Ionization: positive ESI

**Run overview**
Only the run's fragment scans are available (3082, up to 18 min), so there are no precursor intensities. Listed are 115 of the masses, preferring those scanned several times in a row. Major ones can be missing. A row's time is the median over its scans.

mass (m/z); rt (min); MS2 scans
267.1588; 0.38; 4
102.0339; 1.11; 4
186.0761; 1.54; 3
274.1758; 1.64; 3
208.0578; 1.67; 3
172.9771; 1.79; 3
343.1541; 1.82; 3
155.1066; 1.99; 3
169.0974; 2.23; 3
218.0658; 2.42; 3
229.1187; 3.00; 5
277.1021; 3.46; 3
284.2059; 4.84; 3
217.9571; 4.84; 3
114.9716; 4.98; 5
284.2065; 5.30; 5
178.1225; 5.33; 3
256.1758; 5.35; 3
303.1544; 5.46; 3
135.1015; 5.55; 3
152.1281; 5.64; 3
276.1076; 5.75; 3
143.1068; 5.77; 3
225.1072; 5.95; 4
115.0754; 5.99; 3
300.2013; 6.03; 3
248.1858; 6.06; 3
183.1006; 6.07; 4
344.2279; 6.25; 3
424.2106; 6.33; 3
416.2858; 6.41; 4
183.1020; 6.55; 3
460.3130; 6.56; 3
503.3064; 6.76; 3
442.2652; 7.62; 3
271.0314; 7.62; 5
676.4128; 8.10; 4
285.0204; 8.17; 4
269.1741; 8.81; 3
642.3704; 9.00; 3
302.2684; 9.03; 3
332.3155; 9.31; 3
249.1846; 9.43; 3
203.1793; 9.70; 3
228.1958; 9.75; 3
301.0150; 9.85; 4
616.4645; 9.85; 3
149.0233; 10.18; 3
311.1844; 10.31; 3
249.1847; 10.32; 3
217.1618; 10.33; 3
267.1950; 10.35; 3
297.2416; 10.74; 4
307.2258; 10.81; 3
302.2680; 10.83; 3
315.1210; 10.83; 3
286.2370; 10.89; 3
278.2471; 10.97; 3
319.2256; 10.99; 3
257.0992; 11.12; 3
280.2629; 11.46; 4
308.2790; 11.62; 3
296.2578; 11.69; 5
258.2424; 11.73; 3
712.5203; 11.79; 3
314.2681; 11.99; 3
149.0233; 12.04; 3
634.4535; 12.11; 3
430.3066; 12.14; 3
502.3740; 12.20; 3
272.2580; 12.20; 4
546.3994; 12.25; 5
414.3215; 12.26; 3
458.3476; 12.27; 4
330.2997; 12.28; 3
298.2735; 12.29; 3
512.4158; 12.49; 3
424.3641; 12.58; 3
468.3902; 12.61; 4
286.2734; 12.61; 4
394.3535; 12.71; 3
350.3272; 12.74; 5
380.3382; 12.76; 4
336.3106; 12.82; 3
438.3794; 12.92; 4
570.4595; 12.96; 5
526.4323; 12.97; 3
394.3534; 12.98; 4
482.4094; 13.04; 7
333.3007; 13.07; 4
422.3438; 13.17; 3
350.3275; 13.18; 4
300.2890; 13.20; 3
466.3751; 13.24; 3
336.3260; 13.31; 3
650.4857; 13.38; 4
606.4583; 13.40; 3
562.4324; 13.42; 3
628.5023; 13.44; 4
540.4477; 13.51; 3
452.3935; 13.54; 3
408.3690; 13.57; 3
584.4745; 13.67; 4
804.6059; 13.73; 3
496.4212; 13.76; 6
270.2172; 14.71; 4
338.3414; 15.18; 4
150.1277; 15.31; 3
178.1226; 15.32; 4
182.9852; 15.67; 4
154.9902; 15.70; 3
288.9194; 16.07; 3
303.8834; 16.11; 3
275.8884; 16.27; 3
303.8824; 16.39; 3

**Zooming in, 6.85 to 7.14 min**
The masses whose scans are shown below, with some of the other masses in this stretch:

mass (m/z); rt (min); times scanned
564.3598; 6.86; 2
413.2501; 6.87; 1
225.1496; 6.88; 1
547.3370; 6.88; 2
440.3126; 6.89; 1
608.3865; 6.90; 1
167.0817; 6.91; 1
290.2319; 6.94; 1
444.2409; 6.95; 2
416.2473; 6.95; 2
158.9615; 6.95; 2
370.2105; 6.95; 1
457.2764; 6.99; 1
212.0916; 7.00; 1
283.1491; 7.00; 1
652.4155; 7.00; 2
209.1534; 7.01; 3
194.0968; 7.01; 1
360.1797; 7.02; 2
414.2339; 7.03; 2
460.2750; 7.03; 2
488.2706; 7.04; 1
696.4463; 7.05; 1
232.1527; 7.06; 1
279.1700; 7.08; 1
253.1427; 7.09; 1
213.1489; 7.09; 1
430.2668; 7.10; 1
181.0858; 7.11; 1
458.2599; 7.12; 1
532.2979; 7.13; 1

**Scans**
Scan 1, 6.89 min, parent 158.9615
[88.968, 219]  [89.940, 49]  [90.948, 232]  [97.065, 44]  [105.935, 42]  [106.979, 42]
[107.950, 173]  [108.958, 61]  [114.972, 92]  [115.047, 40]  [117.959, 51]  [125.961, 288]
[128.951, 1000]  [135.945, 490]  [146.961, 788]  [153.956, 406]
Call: Likely salt cluster ion.

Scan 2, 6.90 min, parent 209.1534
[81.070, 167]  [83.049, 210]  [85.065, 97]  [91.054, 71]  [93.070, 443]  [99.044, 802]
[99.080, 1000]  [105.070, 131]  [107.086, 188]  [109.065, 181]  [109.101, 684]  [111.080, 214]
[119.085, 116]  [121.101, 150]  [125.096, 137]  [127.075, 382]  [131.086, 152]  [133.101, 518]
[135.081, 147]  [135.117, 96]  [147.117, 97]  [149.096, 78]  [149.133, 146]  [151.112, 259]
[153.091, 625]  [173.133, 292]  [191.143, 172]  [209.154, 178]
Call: Composition C13H21O2+; not identified further.
Annotated peaks: 81.070 C6H9+ (C7H12O2 lost); 83.049 C5H7O+ (C8H14O lost); 85.065 C5H9O+ (C8H12O lost); 91.054 C7H7+ (C6H14O2 lost); 93.070 C7H9+ (C6H12O2 lost); 99.044 C5H7O2+ (C8H14 lost); 99.080 C6H11O+ (C7H10O lost); 105.070 C8H9+ (C5H12O2 lost); 107.086 C8H11+ (C5H10O2 lost); 109.065 C7H9O+ (C6H12O lost); 109.101 C8H13+ (C5H8O2 lost); 111.080 C7H11O+ (C6H10O lost); 119.085 C9H11+ (C4H10O2 lost); 121.101 C9H13+ (C4H8O2 lost); 125.096 C8H13O+ (C5H8O lost); 127.075 C7H11O2+ (C6H10 lost); 131.086 C10H11+; 133.101 C10H13+ (C3H8O2 lost); 135.081 C9H11O+ (C4H10O lost); 135.117 C10H15+ (C3H6O2 lost); 147.117 C11H15+ (C2H6O2 lost); 149.096 C10H13O+ (C3H8O lost); 149.133 C11H17+ (C2H4O2 lost); 151.112 C10H15O+ (C3H6O lost); 153.091 C9H13O2+ (C4H8 lost); 173.133 C13H17+ (2 H2O lost); 191.143 C13H19O+ (H2O lost); 209.154 precursor

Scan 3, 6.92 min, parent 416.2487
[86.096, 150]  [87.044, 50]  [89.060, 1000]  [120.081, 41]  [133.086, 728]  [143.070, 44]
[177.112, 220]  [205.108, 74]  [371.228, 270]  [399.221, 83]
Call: C17H38NO10+; most likely C17H34O10 as [M+NH4]+. No structure assigned.
Chance of each structure for C17H34O10 [M+NH4]+: O=COCCOCCOCCOCCOCCOCCOCCOCCO (in silico) 0.20; other 0.80
Annotated peaks: 87.044 C4H7O2+; 89.060 C4H9O2+; 133.086 C6H13O3+; 143.070 C7H11O3+; 177.112 C8H17O4+; 205.108 C9H17O5+; 371.228 C16H35O9+ (CH3NO lost); 399.221 C17H35O10+ (NH3 lost)

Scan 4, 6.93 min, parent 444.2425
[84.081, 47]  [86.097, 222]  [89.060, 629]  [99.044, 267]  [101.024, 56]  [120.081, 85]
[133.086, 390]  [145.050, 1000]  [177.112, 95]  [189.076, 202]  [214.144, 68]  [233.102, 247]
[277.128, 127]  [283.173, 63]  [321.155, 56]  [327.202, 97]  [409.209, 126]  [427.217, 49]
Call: Composition C18H38NO11+; not identified further.
Annotated peaks: 89.060 C4H9O2+; 99.044 C5H7O2+; 101.024 C4H5O3+; 133.086 C6H13O3+; 145.050 C6H9O4+; 177.112 C8H17O4+; 189.076 C8H13O5+; 214.144 C11H20NO3+; 233.102 C10H17O6+; 327.202 C14H31O8+ (C4H7NO3 lost); 409.209 C18H33O10+ (H2O + NH3 lost); 427.217 C18H35O11+ (NH3 lost)

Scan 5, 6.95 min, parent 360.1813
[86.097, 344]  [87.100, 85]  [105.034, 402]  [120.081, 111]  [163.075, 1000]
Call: Composition C20H26NO5+; not identified further. Likely class: Benzene and substituted derivatives.
Annotated peaks: 105.034 C7H5O+; 163.075 C10H11O2+ (C10H15NO3 lost)

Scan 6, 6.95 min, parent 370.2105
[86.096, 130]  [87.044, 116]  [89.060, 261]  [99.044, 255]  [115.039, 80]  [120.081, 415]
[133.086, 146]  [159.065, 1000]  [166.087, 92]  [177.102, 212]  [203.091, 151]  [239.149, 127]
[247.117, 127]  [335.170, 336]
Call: Small ions: 120.081 C8H10N+, 115.039 C5H7O3+, 89.060 C4H9O2+, 87.044 C4H7O2+, 86.096 C5H12N+. Possible markers: 120.081 (phenylalanine immonium), 89.060 (polyethylene glycol unit).

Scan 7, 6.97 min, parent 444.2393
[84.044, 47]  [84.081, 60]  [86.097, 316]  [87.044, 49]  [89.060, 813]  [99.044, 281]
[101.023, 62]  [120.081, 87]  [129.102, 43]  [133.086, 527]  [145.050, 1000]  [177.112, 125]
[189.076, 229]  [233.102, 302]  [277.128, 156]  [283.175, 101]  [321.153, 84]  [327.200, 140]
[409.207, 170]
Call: Small ions: 120.081 C8H10N+, 101.023 C4H5O3+, 89.060 C4H9O2+, 86.097 C5H12N+, 84.081 C5H10N+. Possible markers: 89.060 (polyethylene glycol unit), 86.097 (leucine or isoleucine immonium).

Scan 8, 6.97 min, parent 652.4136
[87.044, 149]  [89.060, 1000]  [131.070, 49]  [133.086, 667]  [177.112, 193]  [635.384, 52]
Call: [M+NH4]+ of C28H58O15. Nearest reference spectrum HO-PEG14-OH, OCCOCCOCCOCCOCCOCCOCCOCCOCCOCCOCCOCCOCCOCCO; the fit is partial, so an isomer is as likely.
Annotated peaks: 87.044 C4H7O2+; 89.060 C4H9O2+; 131.070 C6H11O3+; 133.086 C6H13O3+; 177.112 C8H17O4+

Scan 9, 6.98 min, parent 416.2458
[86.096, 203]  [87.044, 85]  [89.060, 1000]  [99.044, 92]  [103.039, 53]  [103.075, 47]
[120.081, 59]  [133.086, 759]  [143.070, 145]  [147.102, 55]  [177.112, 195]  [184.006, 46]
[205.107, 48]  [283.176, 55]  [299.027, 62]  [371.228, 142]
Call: Tentative composition C17H38NO10+.
Annotated peaks: 87.044 C4H7O2+; 89.060 C4H9O2+; 99.044 C5H7O2+; 103.039 C4H7O3+; 103.075 C5H11O2+; 133.086 C6H13O3+; 143.070 C7H11O3+; 147.102 C7H15O3+; 177.112 C8H17O4+; 205.107 C9H17O5+; 283.176 C12H27O7+ (C5H11NO3 lost); 371.228 C16H35O9+ (CH3NO lost)

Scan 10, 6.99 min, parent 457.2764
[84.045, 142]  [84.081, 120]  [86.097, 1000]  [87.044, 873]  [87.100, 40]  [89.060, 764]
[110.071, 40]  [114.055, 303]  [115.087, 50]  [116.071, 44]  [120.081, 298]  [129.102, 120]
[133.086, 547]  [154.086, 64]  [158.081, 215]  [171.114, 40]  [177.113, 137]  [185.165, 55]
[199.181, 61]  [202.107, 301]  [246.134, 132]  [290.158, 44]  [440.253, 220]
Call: Tentative composition C19H41N2O10+. Another ion of the same compound would help confirm this.
Annotated peaks: 84.045 C4H6NO+; 84.081 C5H10N+; 86.097 C5H12N+; 87.044 C4H7O2+; 89.060 C4H9O2+; 114.055 C5H8NO2+; 115.087 C5H11N2O+; 116.071 C5H10NO2+; 120.081 C8H10N+; 129.102 C6H13N2O+; 133.086 C6H13O3+; 154.086 C8H12NO2+; 158.081 C7H12NO3+; 171.114 C8H15N2O2+; 177.113 C8H17O4+; 185.165 C10H21N2O+; 199.181 C11H23N2O+; 202.107 C9H16NO4+; 246.134 C11H20NO5+

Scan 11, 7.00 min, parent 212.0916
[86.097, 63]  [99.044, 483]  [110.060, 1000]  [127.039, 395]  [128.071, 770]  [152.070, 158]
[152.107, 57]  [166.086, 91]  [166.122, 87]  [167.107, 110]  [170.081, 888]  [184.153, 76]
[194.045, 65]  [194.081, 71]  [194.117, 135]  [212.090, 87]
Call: C10H14NO4+; most likely C10H13NO4 as [M+H]+. No structure assigned.
Annotated peaks: 99.044 C5H7O2+ (C5H7NO2 lost); 110.060 C6H8NO+ (C4H6O3 lost); 127.039 C6H7O3+ (C4H7NO lost); 128.071 C6H10NO2+ (C4H4O2 lost); 152.070 C8H10NO2+ (C2H4O2 lost); 166.086 C9H12NO2+ (CH2O2 lost); 170.081 C8H12NO3+ (C2H2O lost); 194.081 C10H12NO3+ (H2O lost); 212.090 precursor

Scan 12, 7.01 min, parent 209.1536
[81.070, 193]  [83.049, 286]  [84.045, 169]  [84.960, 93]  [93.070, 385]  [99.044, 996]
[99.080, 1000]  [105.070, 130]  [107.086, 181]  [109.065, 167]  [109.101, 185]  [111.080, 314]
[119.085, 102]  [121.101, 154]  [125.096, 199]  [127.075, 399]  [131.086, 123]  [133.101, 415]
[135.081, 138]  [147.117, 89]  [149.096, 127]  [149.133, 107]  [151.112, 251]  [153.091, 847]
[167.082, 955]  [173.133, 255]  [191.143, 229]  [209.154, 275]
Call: C13H21O2+; most likely C13H20O2 as [M+H]+. No structure assigned.
Annotated peaks: 81.070 C6H9+ (C7H12O2 lost); 83.049 C5H7O+ (C8H14O lost); 93.070 C7H9+ (C6H12O2 lost); 99.044 C5H7O2+ (C8H14 lost); 99.080 C6H11O+ (C7H10O lost); 105.070 C8H9+ (C5H12O2 lost); 107.086 C8H11+ (C5H10O2 lost); 109.065 C7H9O+ (C6H12O lost); 109.101 C8H13+ (C5H8O2 lost); 111.080 C7H11O+ (C6H10O lost); 119.085 C9H11+ (C4H10O2 lost); 121.101 C9H13+ (C4H8O2 lost); 125.096 C8H13O+ (C5H8O lost); 127.075 C7H11O2+ (C6H10 lost); 131.086 C10H11+; 133.101 C10H13+ (C3H8O2 lost); 135.081 C9H11O+ (C4H10O lost); 147.117 C11H15+ (C2H6O2 lost); 149.096 C10H13O+ (C3H8O lost); 149.133 C11H17+ (C2H4O2 lost); 151.112 C10H15O+ (C3H6O lost); 153.091 C9H13O2+ (C4H8 lost); 173.133 C13H17+ (2 H2O lost); 191.143 C13H19O+ (H2O lost); 209.154 precursor

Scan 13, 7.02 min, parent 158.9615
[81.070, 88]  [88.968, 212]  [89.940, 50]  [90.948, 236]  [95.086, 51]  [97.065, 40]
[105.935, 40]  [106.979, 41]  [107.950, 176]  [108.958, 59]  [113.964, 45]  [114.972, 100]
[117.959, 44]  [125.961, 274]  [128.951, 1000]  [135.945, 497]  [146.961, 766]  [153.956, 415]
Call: Likely salt cluster ion.

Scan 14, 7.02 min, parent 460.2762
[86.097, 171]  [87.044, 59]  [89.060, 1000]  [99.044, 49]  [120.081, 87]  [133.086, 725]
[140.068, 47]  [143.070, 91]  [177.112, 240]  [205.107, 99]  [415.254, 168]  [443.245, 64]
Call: C19H42NO11+; most likely C19H38O11 as [M+NH4]+. No structure assigned.
Chance of each structure for C19H38O11 [M+NH4]+: O=COCCOCCOCCOCCOCCOCCOCCOCCOCCO (in silico) 0.18; O=C(O)CCOCCOCCOCCOCCOCCOCCOCCOCCO 0.12; other 0.70
Annotated peaks: 87.044 C4H7O2+; 89.060 C4H9O2+; 99.044 C5H7O2+; 133.086 C6H13O3+; 143.070 C7H11O3+; 177.112 C8H17O4+; 205.107 C9H17O5+; 415.254 C18H39O10+ (CH3NO lost)

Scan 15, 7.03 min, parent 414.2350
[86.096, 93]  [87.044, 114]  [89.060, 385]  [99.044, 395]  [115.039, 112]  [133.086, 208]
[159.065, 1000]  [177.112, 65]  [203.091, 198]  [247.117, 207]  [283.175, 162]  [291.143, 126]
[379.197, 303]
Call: C17H36NO10+; most likely C17H32O10 as [M+NH4]+. No structure assigned.
Chance of each structure for C17H32O10 [M+NH4]+: O=C(O)CCCC(=O)OCCOCCOCCOCCOCCOCCO (in silico) 0.16; other 0.84
Annotated peaks: 87.044 C4H7O2+; 89.060 C4H9O2+; 99.044 C5H7O2+; 115.039 C5H7O3+; 133.086 C6H13O3+; 159.065 C7H11O4+; 177.112 C8H17O4+; 203.091 C9H15O5+; 283.175 C12H27O7+ (C5H9NO3 lost); 379.197 C17H31O9+ (H2O + NH3 lost)

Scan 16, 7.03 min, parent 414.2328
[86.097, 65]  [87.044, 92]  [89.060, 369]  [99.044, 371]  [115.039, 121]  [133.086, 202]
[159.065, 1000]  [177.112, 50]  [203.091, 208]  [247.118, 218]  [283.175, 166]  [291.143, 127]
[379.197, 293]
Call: C17H36NO10+; most likely C17H32O10 as [M+NH4]+. No structure assigned.
Chance of each structure for C17H32O10 [M+NH4]+: O=C(O)CCCC(=O)OCCOCCOCCOCCOCCOCCO (in silico) 0.16; other 0.84
Annotated peaks: 87.044 C4H7O2+; 89.060 C4H9O2+; 99.044 C5H7O2+; 115.039 C5H7O3+; 133.086 C6H13O3+; 159.065 C7H11O4+; 177.112 C8H17O4+; 203.091 C9H15O5+; 283.175 C12H27O7+ (C5H9NO3 lost); 379.197 C17H31O9+ (H2O + NH3 lost)

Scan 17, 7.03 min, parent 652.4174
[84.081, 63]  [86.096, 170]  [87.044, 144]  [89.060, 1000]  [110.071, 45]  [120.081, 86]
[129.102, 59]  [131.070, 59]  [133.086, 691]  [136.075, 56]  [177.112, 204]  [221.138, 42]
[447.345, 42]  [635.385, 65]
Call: Tentative formulas, best first: C34H58N3O9+, score 0.12. Small ions: 129.102 C6H13N2O+, 120.081 C8H10N+, 89.060 C4H9O2+, 87.044 C4H7O2+, 86.096 C5H12N+, 84.081 C5H10N+. Possible markers: 89.060 (polyethylene glycol unit), 86.096 (leucine or isoleucine immonium).

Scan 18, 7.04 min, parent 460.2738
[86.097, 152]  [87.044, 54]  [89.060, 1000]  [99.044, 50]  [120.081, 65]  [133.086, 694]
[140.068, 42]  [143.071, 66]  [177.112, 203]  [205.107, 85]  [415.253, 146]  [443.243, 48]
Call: C19H42NO11+; most likely C19H38O11 as [M+NH4]+. No structure assigned.
Chance of each structure for C19H38O11 [M+NH4]+: O=COCCOCCOCCOCCOCCOCCOCCOCCOCCO (in silico) 0.18; O=C(O)CCOCCOCCOCCOCCOCCOCCOCCOCCO 0.12; other 0.70
Annotated peaks: 87.044 C4H7O2+; 89.060 C4H9O2+; 99.044 C5H7O2+; 133.086 C6H13O3+; 143.071 C7H11O3+; 177.112 C8H17O4+; 205.107 C9H17O5+; 415.253 C18H39O10+ (CH3NO lost)

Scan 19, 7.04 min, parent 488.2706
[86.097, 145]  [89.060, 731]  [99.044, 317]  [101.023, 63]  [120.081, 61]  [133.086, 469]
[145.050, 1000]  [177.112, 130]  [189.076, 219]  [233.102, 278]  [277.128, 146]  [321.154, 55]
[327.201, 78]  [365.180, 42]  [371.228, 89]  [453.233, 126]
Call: C20H42NO12+; most likely C20H38O12 as [M+NH4]+. No structure assigned.
Chance of each structure for C20H38O12 [M+NH4]+: O=C(O)CCC(=O)OCCOCCOCCOCCOCCOCCOCCOCCO (in silico) 0.19; other 0.81
Annotated peaks: 89.060 C4H9O2+; 99.044 C5H7O2+; 101.023 C4H5O3+; 133.086 C6H13O3+; 145.050 C6H9O4+; 177.112 C8H17O4+; 189.076 C8H13O5+; 233.102 C10H17O6+; 327.201 C14H31O8+ (C6H11NO4 lost); 371.228 C16H35O9+ (C4H7NO3 lost); 453.233 C20H37O11+ (H2O + NH3 lost)

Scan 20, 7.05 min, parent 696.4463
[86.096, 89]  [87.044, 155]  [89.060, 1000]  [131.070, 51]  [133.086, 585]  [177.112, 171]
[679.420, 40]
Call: Tentative formulas, best first: C34H67NO11P+, score 0.13; C33H66N3O10S+, score 0.09. Small ions: 131.070 C6H11O3+, 89.060 C4H9O2+, 87.044 C4H7O2+, 86.096 C5H12N+. Possible markers: 89.060 (polyethylene glycol unit).

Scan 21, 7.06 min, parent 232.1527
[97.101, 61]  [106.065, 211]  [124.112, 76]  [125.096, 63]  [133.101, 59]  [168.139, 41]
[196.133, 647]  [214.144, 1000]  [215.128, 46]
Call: Composition C11H22NO4+; not identified further.
Annotated peaks: 97.101 C7H13+ (C4H9NO4 lost); 106.065 C7H8N+; 124.112 C8H14N+ (C3H8O4 lost); 125.096 C8H13O+ (C3H9NO3 lost); 133.101 C10H13+; 168.139 C10H18NO+ (CH2O2 + H2O lost); 196.133 C11H18NO2+ (2 H2O lost); 214.144 C11H20NO3+ (H2O lost); 215.128 C11H19O4+ (NH3 lost)

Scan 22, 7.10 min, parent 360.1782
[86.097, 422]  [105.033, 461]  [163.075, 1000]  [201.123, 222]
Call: Composition C20H26NO5+; not identified further. Likely class: Benzene and substituted derivatives.
Annotated peaks: 105.033 C7H5O+; 163.075 C10H11O2+ (C10H15NO3 lost)

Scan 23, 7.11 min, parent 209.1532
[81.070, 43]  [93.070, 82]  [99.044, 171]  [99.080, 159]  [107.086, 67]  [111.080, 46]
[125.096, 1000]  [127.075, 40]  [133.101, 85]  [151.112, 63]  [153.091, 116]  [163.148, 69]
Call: Composition C13H21O2+; not identified further. This scan alone may not settle the call.
Annotated peaks: 81.070 C6H9+ (C7H12O2 lost); 93.070 C7H9+ (C6H12O2 lost); 99.044 C5H7O2+ (C8H14 lost); 99.080 C6H11O+ (C7H10O lost); 107.086 C8H11+ (C5H10O2 lost); 111.080 C7H11O+ (C6H10O lost); 125.096 C8H13O+ (C5H8O lost); 127.075 C7H11O2+ (C6H10 lost); 133.101 C10H13+ (C3H8O2 lost); 151.112 C10H15O+ (C3H6O lost); 153.091 C9H13O2+ (C4H8 lost); 163.148 C12H19+ (CH2O2 lost)

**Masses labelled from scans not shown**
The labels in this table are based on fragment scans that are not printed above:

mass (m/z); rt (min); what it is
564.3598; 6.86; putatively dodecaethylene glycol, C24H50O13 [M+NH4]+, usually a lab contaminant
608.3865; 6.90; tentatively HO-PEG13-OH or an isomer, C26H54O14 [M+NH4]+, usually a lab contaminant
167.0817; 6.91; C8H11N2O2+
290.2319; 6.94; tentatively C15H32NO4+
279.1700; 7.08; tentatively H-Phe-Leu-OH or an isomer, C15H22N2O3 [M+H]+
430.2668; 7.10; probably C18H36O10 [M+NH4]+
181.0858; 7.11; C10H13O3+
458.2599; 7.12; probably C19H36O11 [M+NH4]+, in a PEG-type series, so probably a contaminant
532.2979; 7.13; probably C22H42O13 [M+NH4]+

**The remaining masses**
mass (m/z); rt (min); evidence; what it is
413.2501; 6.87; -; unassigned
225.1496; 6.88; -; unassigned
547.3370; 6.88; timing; probably [M+H]+ of the molecule that gives 564.3598 (putatively dodecaethylene glycol), usually a lab contaminant
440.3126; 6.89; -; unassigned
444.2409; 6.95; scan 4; C18H38NO11+
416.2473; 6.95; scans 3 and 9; probably C17H34O10 [M+NH4]+, in a PEG-type series, so probably a contaminant
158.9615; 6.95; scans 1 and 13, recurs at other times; probably a salt cluster ion (perhaps background, or a peak's tail)
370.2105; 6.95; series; probably an ethoxylated polymer, one of a series 44.026 Da apart in neutral mass
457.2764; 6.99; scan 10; tentatively C19H41N2O10+
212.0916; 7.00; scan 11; probably C10H13NO4 [M+H]+
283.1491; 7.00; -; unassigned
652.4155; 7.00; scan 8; tentatively HO-PEG14-OH or an isomer, C28H58O15 [M+NH4]+, usually a lab contaminant
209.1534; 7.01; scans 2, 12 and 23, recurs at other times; probably C13H20O2 [M+H]+ (perhaps background, or a peak's tail)
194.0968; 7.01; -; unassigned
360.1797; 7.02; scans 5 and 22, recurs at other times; C20H26NO5+ (perhaps background, or a peak's tail)
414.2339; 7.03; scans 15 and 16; probably C17H32O10 [M+NH4]+, in a PEG-type series, so probably a contaminant
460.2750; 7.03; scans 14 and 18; probably C19H38O11 [M+NH4]+, in a PEG-type series, so probably a contaminant
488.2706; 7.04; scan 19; probably C20H38O12 [M+NH4]+
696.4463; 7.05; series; probably an ethoxylated polymer, one of a series 44.026 Da apart in neutral mass
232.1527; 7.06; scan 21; C11H22NO4+
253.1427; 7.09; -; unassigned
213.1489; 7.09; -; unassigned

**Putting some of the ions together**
- At 6.86 min, 2 masses probably come from one molecule, putatively dodecaethylene glycol (C24H50O13), usually a lab contaminant: 564.3598 [M+NH4]+ and 547.3370 [M+H]+.